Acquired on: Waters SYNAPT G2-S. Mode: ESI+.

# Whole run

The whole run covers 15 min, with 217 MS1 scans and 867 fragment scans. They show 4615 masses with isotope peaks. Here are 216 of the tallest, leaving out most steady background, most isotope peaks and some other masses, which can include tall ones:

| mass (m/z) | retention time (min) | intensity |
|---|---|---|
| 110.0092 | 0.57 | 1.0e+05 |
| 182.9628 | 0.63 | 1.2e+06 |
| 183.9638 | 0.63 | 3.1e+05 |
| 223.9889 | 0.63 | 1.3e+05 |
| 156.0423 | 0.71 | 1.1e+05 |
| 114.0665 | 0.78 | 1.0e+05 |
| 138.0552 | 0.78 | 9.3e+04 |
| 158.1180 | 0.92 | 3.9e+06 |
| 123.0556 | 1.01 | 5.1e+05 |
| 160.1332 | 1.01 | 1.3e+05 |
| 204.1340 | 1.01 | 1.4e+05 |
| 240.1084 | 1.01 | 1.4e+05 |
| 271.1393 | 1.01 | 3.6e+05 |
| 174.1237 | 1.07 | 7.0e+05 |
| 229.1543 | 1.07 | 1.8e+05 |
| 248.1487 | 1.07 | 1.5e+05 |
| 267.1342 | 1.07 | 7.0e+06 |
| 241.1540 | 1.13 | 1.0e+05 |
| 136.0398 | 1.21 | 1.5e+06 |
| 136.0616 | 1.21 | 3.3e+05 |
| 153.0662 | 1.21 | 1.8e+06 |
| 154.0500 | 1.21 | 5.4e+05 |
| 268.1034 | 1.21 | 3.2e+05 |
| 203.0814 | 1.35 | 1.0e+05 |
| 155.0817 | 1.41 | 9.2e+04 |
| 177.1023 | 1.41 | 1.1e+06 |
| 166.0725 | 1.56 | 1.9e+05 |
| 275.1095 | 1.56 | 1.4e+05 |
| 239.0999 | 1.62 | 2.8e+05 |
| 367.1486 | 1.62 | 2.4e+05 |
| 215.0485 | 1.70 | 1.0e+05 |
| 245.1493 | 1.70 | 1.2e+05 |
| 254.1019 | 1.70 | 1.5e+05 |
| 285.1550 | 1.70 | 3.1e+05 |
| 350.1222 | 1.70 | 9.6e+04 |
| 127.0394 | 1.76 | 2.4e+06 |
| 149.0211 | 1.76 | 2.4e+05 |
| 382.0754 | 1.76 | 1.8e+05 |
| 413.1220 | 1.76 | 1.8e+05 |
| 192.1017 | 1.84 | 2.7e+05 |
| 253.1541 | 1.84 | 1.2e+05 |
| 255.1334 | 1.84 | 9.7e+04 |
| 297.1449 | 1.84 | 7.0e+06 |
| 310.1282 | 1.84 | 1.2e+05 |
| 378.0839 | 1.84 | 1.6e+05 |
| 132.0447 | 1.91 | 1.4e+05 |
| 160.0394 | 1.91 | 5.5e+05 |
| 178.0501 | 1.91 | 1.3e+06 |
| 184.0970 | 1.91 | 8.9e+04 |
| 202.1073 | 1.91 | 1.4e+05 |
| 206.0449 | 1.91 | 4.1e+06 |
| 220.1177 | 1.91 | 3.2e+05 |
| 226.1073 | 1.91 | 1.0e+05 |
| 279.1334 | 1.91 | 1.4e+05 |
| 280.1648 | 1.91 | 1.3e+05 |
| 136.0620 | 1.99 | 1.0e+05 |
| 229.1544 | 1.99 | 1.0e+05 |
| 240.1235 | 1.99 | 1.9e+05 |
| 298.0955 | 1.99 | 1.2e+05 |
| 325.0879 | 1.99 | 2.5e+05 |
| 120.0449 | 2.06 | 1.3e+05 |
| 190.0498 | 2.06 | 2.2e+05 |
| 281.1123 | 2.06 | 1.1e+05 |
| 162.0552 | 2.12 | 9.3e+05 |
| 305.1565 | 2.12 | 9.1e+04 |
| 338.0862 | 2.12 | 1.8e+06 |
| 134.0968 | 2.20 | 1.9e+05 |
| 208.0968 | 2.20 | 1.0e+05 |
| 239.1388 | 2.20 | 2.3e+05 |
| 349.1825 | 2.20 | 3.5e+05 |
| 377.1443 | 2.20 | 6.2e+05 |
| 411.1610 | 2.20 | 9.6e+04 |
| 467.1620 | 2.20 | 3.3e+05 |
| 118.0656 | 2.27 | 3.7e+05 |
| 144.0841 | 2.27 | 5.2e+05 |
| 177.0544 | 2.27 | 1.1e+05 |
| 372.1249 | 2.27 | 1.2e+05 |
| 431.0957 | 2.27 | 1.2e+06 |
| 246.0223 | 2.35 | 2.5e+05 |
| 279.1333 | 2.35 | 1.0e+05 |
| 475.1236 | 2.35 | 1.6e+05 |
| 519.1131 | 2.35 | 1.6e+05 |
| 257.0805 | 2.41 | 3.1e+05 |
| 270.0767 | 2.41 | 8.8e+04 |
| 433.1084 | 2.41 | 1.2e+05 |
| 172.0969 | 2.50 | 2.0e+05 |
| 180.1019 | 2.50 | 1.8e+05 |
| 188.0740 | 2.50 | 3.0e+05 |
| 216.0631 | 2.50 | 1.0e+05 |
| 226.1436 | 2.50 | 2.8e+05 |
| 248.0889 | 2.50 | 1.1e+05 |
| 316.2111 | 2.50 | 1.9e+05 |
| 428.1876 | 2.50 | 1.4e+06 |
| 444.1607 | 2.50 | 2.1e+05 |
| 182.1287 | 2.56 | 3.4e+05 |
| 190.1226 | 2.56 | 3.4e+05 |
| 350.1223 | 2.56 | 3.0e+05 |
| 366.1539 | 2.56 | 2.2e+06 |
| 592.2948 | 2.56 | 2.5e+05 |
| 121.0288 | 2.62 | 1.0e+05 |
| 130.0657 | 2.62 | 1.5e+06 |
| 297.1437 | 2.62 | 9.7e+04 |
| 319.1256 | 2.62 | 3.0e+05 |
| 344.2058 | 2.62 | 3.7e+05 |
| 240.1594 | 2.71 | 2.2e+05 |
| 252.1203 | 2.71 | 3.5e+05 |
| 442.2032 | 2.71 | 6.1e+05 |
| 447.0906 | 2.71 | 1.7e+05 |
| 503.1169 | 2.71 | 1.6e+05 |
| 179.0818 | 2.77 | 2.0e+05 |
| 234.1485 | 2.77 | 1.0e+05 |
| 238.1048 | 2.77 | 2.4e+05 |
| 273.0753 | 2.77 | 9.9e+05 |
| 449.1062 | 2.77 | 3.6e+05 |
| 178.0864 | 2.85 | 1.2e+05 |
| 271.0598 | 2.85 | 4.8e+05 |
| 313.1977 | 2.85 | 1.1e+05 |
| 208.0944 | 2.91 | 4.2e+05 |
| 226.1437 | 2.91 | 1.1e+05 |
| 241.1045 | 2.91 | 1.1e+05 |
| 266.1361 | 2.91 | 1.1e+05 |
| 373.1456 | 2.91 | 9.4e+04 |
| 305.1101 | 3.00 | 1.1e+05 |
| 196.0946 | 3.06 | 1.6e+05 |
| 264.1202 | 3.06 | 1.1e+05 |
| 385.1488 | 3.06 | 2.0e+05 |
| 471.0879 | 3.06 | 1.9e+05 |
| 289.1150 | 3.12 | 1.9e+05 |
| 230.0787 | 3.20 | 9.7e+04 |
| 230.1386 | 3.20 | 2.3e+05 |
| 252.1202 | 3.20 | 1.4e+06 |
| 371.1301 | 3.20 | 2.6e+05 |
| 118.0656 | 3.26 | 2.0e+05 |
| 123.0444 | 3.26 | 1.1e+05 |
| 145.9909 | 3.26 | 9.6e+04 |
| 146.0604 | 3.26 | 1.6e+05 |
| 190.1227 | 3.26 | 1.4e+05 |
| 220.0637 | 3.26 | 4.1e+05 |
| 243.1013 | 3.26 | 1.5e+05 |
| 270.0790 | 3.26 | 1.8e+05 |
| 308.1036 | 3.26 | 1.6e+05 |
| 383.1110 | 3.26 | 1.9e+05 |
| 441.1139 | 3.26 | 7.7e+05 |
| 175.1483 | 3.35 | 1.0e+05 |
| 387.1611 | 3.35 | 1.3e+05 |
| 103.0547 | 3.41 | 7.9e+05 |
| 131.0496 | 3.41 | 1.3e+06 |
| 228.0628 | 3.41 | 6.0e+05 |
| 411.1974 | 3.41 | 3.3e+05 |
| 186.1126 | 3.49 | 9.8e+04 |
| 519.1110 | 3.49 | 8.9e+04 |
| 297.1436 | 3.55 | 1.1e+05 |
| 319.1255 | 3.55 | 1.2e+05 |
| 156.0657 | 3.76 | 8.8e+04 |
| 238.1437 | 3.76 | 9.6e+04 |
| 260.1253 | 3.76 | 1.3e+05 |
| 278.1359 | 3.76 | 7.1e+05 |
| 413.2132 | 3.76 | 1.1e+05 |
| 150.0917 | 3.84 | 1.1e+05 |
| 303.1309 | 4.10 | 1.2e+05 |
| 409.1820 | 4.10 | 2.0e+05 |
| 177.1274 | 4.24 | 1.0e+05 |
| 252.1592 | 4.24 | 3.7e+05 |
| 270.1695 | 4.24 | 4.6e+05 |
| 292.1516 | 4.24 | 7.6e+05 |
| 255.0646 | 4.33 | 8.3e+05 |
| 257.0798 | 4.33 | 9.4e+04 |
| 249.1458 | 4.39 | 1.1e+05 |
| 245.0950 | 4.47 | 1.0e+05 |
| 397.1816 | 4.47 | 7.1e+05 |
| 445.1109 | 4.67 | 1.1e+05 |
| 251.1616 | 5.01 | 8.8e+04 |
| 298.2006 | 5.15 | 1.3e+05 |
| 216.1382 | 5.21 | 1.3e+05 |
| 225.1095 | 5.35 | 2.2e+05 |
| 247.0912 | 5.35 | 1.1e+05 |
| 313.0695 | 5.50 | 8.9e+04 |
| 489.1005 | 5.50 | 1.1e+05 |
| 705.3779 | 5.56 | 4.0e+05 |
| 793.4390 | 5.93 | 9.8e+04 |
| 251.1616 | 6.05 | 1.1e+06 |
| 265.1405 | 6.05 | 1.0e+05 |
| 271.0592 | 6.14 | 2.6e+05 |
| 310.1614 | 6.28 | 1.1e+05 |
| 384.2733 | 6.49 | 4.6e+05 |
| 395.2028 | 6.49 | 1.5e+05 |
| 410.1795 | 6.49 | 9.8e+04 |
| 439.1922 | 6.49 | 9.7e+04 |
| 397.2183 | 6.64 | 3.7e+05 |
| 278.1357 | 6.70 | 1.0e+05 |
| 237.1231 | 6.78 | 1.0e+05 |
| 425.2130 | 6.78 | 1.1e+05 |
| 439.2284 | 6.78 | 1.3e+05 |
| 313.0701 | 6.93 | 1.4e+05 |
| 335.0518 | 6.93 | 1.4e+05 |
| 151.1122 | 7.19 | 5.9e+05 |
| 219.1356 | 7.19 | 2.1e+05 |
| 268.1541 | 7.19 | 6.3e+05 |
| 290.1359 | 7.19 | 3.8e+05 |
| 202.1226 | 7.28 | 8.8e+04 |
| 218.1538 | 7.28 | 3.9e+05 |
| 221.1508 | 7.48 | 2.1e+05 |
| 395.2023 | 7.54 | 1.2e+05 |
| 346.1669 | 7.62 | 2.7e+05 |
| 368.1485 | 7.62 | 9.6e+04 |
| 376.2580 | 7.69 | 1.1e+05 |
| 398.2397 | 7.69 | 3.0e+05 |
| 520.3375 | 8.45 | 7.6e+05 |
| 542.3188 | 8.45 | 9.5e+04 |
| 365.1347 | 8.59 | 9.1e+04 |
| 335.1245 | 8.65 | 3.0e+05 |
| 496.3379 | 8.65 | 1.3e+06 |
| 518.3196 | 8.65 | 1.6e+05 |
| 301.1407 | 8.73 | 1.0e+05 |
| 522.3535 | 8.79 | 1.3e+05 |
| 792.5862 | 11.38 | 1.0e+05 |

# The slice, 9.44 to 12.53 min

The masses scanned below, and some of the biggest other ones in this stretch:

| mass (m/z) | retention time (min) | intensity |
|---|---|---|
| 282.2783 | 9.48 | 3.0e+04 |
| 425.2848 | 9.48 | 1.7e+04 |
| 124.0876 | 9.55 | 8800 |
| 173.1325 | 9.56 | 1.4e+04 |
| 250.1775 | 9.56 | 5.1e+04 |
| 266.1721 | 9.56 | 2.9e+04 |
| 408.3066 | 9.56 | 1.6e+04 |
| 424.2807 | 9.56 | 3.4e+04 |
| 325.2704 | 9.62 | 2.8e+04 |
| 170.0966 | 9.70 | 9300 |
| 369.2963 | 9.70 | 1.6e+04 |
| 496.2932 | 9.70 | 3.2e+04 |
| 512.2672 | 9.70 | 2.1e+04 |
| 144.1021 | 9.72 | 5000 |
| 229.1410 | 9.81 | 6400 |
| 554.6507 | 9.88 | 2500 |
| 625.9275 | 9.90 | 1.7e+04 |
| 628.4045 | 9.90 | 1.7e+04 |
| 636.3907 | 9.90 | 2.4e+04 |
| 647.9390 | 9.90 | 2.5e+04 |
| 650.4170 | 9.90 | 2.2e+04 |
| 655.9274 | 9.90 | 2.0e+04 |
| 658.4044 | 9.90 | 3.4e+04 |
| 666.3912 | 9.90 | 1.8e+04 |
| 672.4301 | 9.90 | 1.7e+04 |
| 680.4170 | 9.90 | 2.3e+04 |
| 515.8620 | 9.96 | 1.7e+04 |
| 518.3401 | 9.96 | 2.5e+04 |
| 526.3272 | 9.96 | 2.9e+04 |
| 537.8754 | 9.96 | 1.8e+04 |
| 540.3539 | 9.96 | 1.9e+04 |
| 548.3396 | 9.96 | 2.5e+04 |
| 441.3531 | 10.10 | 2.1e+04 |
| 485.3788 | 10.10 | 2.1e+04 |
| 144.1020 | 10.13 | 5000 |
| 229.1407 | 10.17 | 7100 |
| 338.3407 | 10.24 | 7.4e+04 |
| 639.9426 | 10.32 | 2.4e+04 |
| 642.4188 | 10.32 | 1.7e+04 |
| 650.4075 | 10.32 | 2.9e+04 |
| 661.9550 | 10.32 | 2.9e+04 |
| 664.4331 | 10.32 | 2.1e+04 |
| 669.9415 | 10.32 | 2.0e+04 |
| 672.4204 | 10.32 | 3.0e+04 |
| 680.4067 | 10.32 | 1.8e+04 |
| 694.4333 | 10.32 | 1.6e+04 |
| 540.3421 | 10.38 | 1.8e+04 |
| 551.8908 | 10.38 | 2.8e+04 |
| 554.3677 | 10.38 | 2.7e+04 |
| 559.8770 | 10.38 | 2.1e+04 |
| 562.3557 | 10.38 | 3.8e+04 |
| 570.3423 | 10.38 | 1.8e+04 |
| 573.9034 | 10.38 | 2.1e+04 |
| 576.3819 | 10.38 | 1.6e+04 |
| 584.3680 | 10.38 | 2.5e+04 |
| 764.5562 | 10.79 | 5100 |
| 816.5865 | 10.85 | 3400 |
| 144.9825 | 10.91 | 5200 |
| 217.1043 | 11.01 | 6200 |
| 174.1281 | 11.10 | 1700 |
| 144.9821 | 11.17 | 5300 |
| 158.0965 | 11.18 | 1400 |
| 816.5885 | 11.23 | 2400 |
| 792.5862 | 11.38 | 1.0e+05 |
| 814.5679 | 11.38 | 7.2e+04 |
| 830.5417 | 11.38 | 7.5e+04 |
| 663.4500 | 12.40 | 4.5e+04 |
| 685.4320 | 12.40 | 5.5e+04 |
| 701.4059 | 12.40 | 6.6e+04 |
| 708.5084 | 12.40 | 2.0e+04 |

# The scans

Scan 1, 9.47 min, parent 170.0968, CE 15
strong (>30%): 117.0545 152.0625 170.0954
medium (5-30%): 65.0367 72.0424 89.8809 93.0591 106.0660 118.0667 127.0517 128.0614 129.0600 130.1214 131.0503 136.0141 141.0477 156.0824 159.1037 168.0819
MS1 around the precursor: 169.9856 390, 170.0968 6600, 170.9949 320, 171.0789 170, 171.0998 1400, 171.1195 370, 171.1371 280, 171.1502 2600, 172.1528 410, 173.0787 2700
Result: Ion formula probably C12H12N+.

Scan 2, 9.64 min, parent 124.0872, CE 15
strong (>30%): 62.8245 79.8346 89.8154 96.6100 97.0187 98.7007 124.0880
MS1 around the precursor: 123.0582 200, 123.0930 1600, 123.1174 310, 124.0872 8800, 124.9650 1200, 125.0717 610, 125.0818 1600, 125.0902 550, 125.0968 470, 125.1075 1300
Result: Ion formula C6H10N3+; adduct and structure open. A better scan would help confirm this. Some main peaks are unassigned, so the spectrum may be mixed.

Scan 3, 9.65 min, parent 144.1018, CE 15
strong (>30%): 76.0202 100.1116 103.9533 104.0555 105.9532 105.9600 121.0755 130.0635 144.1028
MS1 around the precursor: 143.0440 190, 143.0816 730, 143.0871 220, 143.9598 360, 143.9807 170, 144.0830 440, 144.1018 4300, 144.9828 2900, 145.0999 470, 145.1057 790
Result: Ion formula C7H14NO2+; adduct and structure open. A better scan would help confirm this.

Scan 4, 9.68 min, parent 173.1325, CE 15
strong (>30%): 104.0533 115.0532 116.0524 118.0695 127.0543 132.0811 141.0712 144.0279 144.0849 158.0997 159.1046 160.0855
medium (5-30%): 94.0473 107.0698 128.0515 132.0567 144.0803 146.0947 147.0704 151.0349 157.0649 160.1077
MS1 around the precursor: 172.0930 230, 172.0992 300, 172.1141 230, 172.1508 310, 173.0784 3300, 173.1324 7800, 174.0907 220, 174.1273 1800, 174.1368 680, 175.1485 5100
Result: Ion formula probably C13H17+. A better scan would help confirm this. Some main peaks are unassigned, so the spectrum may be mixed.

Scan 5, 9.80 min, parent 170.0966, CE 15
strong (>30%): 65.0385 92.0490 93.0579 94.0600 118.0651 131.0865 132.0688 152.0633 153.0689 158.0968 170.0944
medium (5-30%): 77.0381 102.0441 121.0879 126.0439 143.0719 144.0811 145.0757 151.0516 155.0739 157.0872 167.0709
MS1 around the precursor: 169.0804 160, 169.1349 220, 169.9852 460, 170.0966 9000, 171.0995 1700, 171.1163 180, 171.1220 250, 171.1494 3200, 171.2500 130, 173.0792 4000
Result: Ion formula C12H12N+; adduct and structure open. Confidence 1.00. Likely class: Benzene and substituted derivatives.
Peaks:
  m/z 153.0689 C12H9+ (loss of NH3)
  m/z 144.0811 C10H10N+ (loss of C2H2)
  m/z 131.0865 C10H11+ (loss of C2HN)
  m/z 118.0651 C8H8N+ (loss of C4H4)
  m/z 92.0490 C6H6N+ (loss of C6H6)
  m/z 77.0381 C6H5+ (loss of C6H7N)
  m/z 65.0385 C5H5+ (loss of C7H7N)

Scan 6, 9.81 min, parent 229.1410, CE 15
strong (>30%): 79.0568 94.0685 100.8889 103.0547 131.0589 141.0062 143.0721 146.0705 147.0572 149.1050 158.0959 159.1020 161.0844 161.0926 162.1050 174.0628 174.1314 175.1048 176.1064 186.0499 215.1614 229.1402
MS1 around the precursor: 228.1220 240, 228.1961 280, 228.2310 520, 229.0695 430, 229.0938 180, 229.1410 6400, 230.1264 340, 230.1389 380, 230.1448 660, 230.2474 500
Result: Unassigned.

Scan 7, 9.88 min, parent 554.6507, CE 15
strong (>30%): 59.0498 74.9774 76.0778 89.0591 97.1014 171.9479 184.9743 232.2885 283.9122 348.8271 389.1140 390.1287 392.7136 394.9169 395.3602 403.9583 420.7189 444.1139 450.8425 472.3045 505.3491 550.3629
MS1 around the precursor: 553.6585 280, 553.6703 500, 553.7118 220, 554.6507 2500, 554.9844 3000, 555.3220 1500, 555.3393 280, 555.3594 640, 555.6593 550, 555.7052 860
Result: Fragments with one fitting formula: 97.1014 C7H13+, 89.0591 C4H9O2+, 59.0498 C3H7O+. The spectrum may be mixed.

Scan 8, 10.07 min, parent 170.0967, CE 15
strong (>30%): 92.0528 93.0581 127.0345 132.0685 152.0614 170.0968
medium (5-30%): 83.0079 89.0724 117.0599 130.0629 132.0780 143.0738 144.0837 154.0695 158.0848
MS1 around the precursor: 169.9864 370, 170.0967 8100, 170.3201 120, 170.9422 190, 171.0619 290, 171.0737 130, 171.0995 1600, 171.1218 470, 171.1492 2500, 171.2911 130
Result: Ion formula probably C12H12N+.

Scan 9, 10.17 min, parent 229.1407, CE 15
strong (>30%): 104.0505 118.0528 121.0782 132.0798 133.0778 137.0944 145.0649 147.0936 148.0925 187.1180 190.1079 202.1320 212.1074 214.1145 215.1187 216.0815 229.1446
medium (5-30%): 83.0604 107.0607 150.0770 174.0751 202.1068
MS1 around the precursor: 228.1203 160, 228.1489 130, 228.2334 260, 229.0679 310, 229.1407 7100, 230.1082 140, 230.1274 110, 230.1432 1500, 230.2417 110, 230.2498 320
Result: Fragments with one fitting formula: 83.0604 C4H7N2+.

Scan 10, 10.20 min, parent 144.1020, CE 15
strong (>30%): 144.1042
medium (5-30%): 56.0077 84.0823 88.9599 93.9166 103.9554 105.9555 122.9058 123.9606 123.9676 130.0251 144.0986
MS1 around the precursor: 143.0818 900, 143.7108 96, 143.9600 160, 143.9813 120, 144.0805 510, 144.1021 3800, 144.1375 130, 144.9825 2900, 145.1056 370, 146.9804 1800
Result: Ion formula probably C7H14NO2+.

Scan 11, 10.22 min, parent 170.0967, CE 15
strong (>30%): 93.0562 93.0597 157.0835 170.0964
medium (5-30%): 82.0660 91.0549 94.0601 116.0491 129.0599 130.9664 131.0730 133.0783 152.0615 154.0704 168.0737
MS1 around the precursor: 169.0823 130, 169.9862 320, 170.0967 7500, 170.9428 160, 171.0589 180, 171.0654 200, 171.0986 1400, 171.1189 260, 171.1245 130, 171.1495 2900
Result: Ion formula probably C12H12N+.

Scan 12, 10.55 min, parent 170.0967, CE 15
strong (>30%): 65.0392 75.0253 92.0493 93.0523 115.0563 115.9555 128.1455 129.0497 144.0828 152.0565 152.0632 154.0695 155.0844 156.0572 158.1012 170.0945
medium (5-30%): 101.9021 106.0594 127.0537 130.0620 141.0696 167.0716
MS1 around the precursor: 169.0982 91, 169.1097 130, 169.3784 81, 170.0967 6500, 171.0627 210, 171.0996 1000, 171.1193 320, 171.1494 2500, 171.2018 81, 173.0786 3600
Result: Mass differences fit C6H6 to 92.0493. Fragments with one fitting formula: 65.0392 C5H5+.

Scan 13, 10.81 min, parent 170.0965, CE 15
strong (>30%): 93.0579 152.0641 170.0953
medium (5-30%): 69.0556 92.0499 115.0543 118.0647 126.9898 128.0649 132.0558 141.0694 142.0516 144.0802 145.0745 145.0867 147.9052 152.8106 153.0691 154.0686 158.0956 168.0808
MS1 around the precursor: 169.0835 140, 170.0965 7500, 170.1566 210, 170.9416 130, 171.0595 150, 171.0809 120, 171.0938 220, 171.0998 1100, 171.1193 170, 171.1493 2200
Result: Ion formula C12H12N+; adduct and structure open.

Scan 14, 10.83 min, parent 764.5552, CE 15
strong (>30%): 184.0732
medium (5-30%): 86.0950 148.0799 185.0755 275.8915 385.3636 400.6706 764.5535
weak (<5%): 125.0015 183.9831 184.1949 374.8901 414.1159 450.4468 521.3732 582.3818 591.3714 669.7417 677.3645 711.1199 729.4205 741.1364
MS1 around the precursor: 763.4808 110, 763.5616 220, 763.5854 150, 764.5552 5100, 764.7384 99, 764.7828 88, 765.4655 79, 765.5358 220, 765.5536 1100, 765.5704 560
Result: [M+H]+ of PC O-36:6, C44H78NO7P (rule-based lipid annotation).
Peaks:
  m/z 764.5535 precursor
  m/z 184.0732 C5H15NO4P+
  m/z 86.0950 C5H12N+

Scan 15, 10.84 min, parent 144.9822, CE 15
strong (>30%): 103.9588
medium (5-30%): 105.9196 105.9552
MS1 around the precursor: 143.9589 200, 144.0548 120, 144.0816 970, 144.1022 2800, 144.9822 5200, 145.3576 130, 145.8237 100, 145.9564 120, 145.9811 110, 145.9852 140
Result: Ion formula probably C5H2N2NaS+. A better scan would help confirm this. Some main peaks are unassigned, so the spectrum may be mixed.

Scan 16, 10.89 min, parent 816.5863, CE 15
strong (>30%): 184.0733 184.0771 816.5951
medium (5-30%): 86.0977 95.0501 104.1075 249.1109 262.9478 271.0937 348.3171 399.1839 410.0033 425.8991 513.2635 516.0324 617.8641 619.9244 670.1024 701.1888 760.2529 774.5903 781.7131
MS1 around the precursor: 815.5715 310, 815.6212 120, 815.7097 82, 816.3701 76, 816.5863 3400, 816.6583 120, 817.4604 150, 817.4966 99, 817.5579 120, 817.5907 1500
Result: ether phosphatidylcholine; PC O-40:8; C48H82NO7P; [M+H]+.
Peaks:
  m/z 816.5951 precursor
  m/z 271.0937 C9H20O7P+
  m/z 249.1109 C14H17O4+
  m/z 184.0771 C12H10NO+
  m/z 184.0733 C5H15NO4P+
  m/z 104.1075 C5H14NO+
  m/z 95.0501 C6H7O+
  m/z 86.0977 C5H12N+

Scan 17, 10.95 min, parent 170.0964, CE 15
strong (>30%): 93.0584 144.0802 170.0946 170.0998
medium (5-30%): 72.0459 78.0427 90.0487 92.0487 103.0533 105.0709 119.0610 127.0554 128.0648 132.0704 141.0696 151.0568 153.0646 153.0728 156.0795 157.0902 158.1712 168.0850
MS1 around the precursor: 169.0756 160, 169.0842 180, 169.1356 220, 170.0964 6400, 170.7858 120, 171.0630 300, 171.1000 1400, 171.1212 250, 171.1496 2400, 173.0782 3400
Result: Ion formula probably C12H12N+.

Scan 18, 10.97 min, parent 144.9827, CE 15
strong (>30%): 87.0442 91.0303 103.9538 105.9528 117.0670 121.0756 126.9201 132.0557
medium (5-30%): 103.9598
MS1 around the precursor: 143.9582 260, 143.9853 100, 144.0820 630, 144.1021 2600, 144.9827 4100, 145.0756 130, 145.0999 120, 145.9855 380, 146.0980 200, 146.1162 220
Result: Ion formula probably C5H2N2NaS+. A better scan would help confirm this. Some main peaks are unassigned, so the spectrum may be mixed.

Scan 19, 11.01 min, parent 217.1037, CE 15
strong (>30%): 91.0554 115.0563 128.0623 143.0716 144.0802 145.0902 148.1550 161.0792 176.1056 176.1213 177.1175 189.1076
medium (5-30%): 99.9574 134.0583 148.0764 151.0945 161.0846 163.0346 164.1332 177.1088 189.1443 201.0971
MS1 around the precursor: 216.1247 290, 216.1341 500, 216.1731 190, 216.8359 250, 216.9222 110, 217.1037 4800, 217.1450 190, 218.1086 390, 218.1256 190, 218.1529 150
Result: Mass differences fit CO to 189.1076.

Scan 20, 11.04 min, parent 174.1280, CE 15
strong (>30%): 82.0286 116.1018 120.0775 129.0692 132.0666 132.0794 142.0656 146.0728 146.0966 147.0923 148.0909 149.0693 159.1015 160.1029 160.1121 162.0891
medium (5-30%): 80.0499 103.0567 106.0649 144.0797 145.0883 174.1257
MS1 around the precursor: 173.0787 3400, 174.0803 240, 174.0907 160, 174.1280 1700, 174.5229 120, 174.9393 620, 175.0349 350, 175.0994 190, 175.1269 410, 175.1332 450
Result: Ion formula probably C12H16N+. Some main peaks are unassigned, so the spectrum may be mixed.

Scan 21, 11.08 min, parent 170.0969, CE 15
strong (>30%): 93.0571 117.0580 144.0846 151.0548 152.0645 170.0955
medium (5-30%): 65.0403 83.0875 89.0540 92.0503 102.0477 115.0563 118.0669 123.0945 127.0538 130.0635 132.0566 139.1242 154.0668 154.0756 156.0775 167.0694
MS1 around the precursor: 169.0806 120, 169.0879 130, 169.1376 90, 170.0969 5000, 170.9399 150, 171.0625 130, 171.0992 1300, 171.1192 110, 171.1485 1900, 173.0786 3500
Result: Ion formula C12H12N+; adduct and structure open. Some main peaks are unassigned, so the spectrum may be mixed.

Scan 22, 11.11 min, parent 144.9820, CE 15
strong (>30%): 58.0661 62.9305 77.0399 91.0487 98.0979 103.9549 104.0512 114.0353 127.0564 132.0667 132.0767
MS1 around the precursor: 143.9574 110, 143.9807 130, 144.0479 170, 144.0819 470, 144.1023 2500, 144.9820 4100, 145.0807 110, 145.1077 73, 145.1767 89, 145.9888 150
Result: Ion formula probably C5H2N2NaS+. A better scan would help confirm this. Some main peaks are unassigned, so the spectrum may be mixed.

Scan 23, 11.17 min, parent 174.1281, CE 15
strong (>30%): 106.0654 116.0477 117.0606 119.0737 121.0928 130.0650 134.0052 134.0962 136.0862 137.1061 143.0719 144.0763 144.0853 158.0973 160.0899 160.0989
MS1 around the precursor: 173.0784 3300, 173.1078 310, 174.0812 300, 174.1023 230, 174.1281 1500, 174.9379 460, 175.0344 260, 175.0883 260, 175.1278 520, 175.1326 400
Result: Ion formula probably C12H16N+. Some main peaks are unassigned, so the spectrum may be mixed. The spectrum may be mixed.

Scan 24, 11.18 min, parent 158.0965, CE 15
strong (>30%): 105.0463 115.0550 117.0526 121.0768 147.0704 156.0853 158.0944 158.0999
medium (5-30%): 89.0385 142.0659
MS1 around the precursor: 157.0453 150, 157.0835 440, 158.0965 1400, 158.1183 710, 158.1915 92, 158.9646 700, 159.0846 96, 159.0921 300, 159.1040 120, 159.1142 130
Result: Ion C11H12N+, likely [M+H]+ of C11H11N; structure open. The spectrum may be mixed.

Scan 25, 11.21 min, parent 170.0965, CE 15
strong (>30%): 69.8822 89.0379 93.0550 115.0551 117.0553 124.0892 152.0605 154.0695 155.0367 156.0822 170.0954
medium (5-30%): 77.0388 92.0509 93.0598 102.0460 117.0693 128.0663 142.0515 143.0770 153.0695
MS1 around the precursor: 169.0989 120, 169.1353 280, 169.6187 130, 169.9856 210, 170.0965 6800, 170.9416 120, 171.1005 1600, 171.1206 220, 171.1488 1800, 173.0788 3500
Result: Ion formula C12H12N+; adduct and structure open.

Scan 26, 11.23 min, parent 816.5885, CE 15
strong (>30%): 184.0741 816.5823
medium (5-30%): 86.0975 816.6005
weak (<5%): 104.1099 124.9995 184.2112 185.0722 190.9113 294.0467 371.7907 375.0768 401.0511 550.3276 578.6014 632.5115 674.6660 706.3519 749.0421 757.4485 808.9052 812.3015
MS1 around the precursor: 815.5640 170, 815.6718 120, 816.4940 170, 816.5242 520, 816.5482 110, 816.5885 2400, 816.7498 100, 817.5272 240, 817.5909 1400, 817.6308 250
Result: ether phosphatidylcholine; PC O-40:8; C48H82NO7P; [M+H]+.
Peaks:
  m/z 816.5823 precursor
  m/z 86.0975 C5H12N+

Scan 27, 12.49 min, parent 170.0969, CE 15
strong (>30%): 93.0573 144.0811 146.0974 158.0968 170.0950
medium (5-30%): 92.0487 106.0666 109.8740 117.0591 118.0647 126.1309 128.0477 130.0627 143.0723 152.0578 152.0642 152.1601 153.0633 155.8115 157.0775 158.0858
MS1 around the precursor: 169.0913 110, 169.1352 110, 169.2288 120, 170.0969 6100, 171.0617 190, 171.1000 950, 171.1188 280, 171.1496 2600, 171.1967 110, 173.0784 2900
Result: Ion formula probably C12H12N+. Confidence 0.63.
Peaks:
  m/z 170.0950 precursor
  m/z 144.0811 C10H10N+ (loss of C2H2)
  m/z 118.0647 C8H8N+ (loss of C4H4)
  m/z 106.0666 C7H8N+ (loss of C5H4)
  m/z 92.0487 C6H6N+ (loss of C6H6)

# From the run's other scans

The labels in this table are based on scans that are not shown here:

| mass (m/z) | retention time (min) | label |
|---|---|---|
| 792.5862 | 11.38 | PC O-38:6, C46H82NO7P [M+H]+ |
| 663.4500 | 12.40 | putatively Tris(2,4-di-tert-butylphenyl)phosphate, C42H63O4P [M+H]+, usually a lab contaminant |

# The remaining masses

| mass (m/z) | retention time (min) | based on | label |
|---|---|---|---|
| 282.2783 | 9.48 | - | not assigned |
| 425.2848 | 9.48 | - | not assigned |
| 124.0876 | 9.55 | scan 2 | probably C6H10N3+ (the spectrum may be mixed) |
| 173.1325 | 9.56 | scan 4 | tentatively C13H17+ (the spectrum may be mixed) |
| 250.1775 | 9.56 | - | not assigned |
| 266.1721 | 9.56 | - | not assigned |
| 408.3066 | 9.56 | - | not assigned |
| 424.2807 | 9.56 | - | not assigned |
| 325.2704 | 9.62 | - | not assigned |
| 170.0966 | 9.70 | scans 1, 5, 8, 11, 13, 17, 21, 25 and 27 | tentatively C12H12N+ |
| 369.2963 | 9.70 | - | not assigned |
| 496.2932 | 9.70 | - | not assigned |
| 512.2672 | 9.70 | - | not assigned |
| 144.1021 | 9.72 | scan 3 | probably C7H14NO2+ |
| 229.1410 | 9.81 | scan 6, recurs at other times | not assigned (perhaps background, or a peak's tail) |
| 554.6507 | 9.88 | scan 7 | not assigned |
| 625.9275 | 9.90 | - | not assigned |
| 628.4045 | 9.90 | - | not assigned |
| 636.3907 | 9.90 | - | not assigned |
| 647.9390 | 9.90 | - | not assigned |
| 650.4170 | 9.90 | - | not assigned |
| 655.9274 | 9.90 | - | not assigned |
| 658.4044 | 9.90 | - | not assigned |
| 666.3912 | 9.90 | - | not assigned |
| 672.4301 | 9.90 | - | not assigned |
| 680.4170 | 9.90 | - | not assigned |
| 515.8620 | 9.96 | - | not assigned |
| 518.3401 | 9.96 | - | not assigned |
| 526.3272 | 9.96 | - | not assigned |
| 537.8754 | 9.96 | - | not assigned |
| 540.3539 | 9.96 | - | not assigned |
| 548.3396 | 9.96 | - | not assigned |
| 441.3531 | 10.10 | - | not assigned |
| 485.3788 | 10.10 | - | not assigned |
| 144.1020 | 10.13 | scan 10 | tentatively C7H14NO2+ |
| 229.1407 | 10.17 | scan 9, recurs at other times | not assigned (perhaps background, or a peak's tail) |
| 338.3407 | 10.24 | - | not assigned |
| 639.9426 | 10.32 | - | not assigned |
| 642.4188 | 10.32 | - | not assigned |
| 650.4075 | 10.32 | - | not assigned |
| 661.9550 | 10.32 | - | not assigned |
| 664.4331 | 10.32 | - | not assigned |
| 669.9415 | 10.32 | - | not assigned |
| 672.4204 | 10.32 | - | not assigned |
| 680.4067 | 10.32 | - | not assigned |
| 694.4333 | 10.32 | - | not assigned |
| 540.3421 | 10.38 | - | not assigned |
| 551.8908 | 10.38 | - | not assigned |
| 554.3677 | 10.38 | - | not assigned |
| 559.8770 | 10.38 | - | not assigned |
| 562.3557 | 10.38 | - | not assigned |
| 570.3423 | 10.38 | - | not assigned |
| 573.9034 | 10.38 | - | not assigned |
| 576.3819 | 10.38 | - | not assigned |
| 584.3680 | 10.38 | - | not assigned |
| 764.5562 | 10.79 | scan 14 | PC O-36:6, C44H78NO7P [M+H]+ |
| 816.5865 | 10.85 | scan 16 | PC O-40:8, C48H82NO7P [M+H]+ |
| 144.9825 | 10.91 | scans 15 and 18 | tentatively C5H2N2NaS+ (the spectrum may be mixed) |
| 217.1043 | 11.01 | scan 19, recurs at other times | not assigned (perhaps background, or a peak's tail) |
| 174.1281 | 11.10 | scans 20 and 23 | tentatively C12H16N+ (the spectrum may be mixed) |
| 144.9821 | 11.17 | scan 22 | tentatively C5H2N2NaS+ (the spectrum may be mixed) |
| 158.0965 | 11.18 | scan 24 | probably C11H11N [M+H]+ (the spectrum may be mixed) |
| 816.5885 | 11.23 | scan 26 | PC O-40:8, C48H82NO7P [M+H]+ |
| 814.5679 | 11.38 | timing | probably [M+Na]+ of the molecule that gives 792.5862 (PC O-38:6) |
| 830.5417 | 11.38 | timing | probably [M+K]+ of the molecule that gives 792.5862 (PC O-38:6) |
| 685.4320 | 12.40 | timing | probably [M+Na]+ of the molecule that gives 663.4500 (putatively Tris(2,4-di-tert-butylphenyl)phosphate), usually a lab contaminant |
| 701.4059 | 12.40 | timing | probably [M+K]+ of the molecule that gives 663.4500 (putatively Tris(2,4-di-tert-butylphenyl)phosphate), usually a lab contaminant |
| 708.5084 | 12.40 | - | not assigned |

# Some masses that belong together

- At 11.38 min, 3 masses probably come from one molecule, PC O-38:6 (C46H82NO7P): 792.5862 [M+H]+, 814.5679 [M+Na]+ and 830.5417 [M+K]+.
- At 12.40 min, 3 masses probably come from one molecule, putatively Tris(2,4-di-tert-butylphenyl)phosphate (C42H63O4P), usually a lab contaminant: 663.4500 [M+H]+, 685.4320 [M+Na]+ and 701.4059 [M+K]+.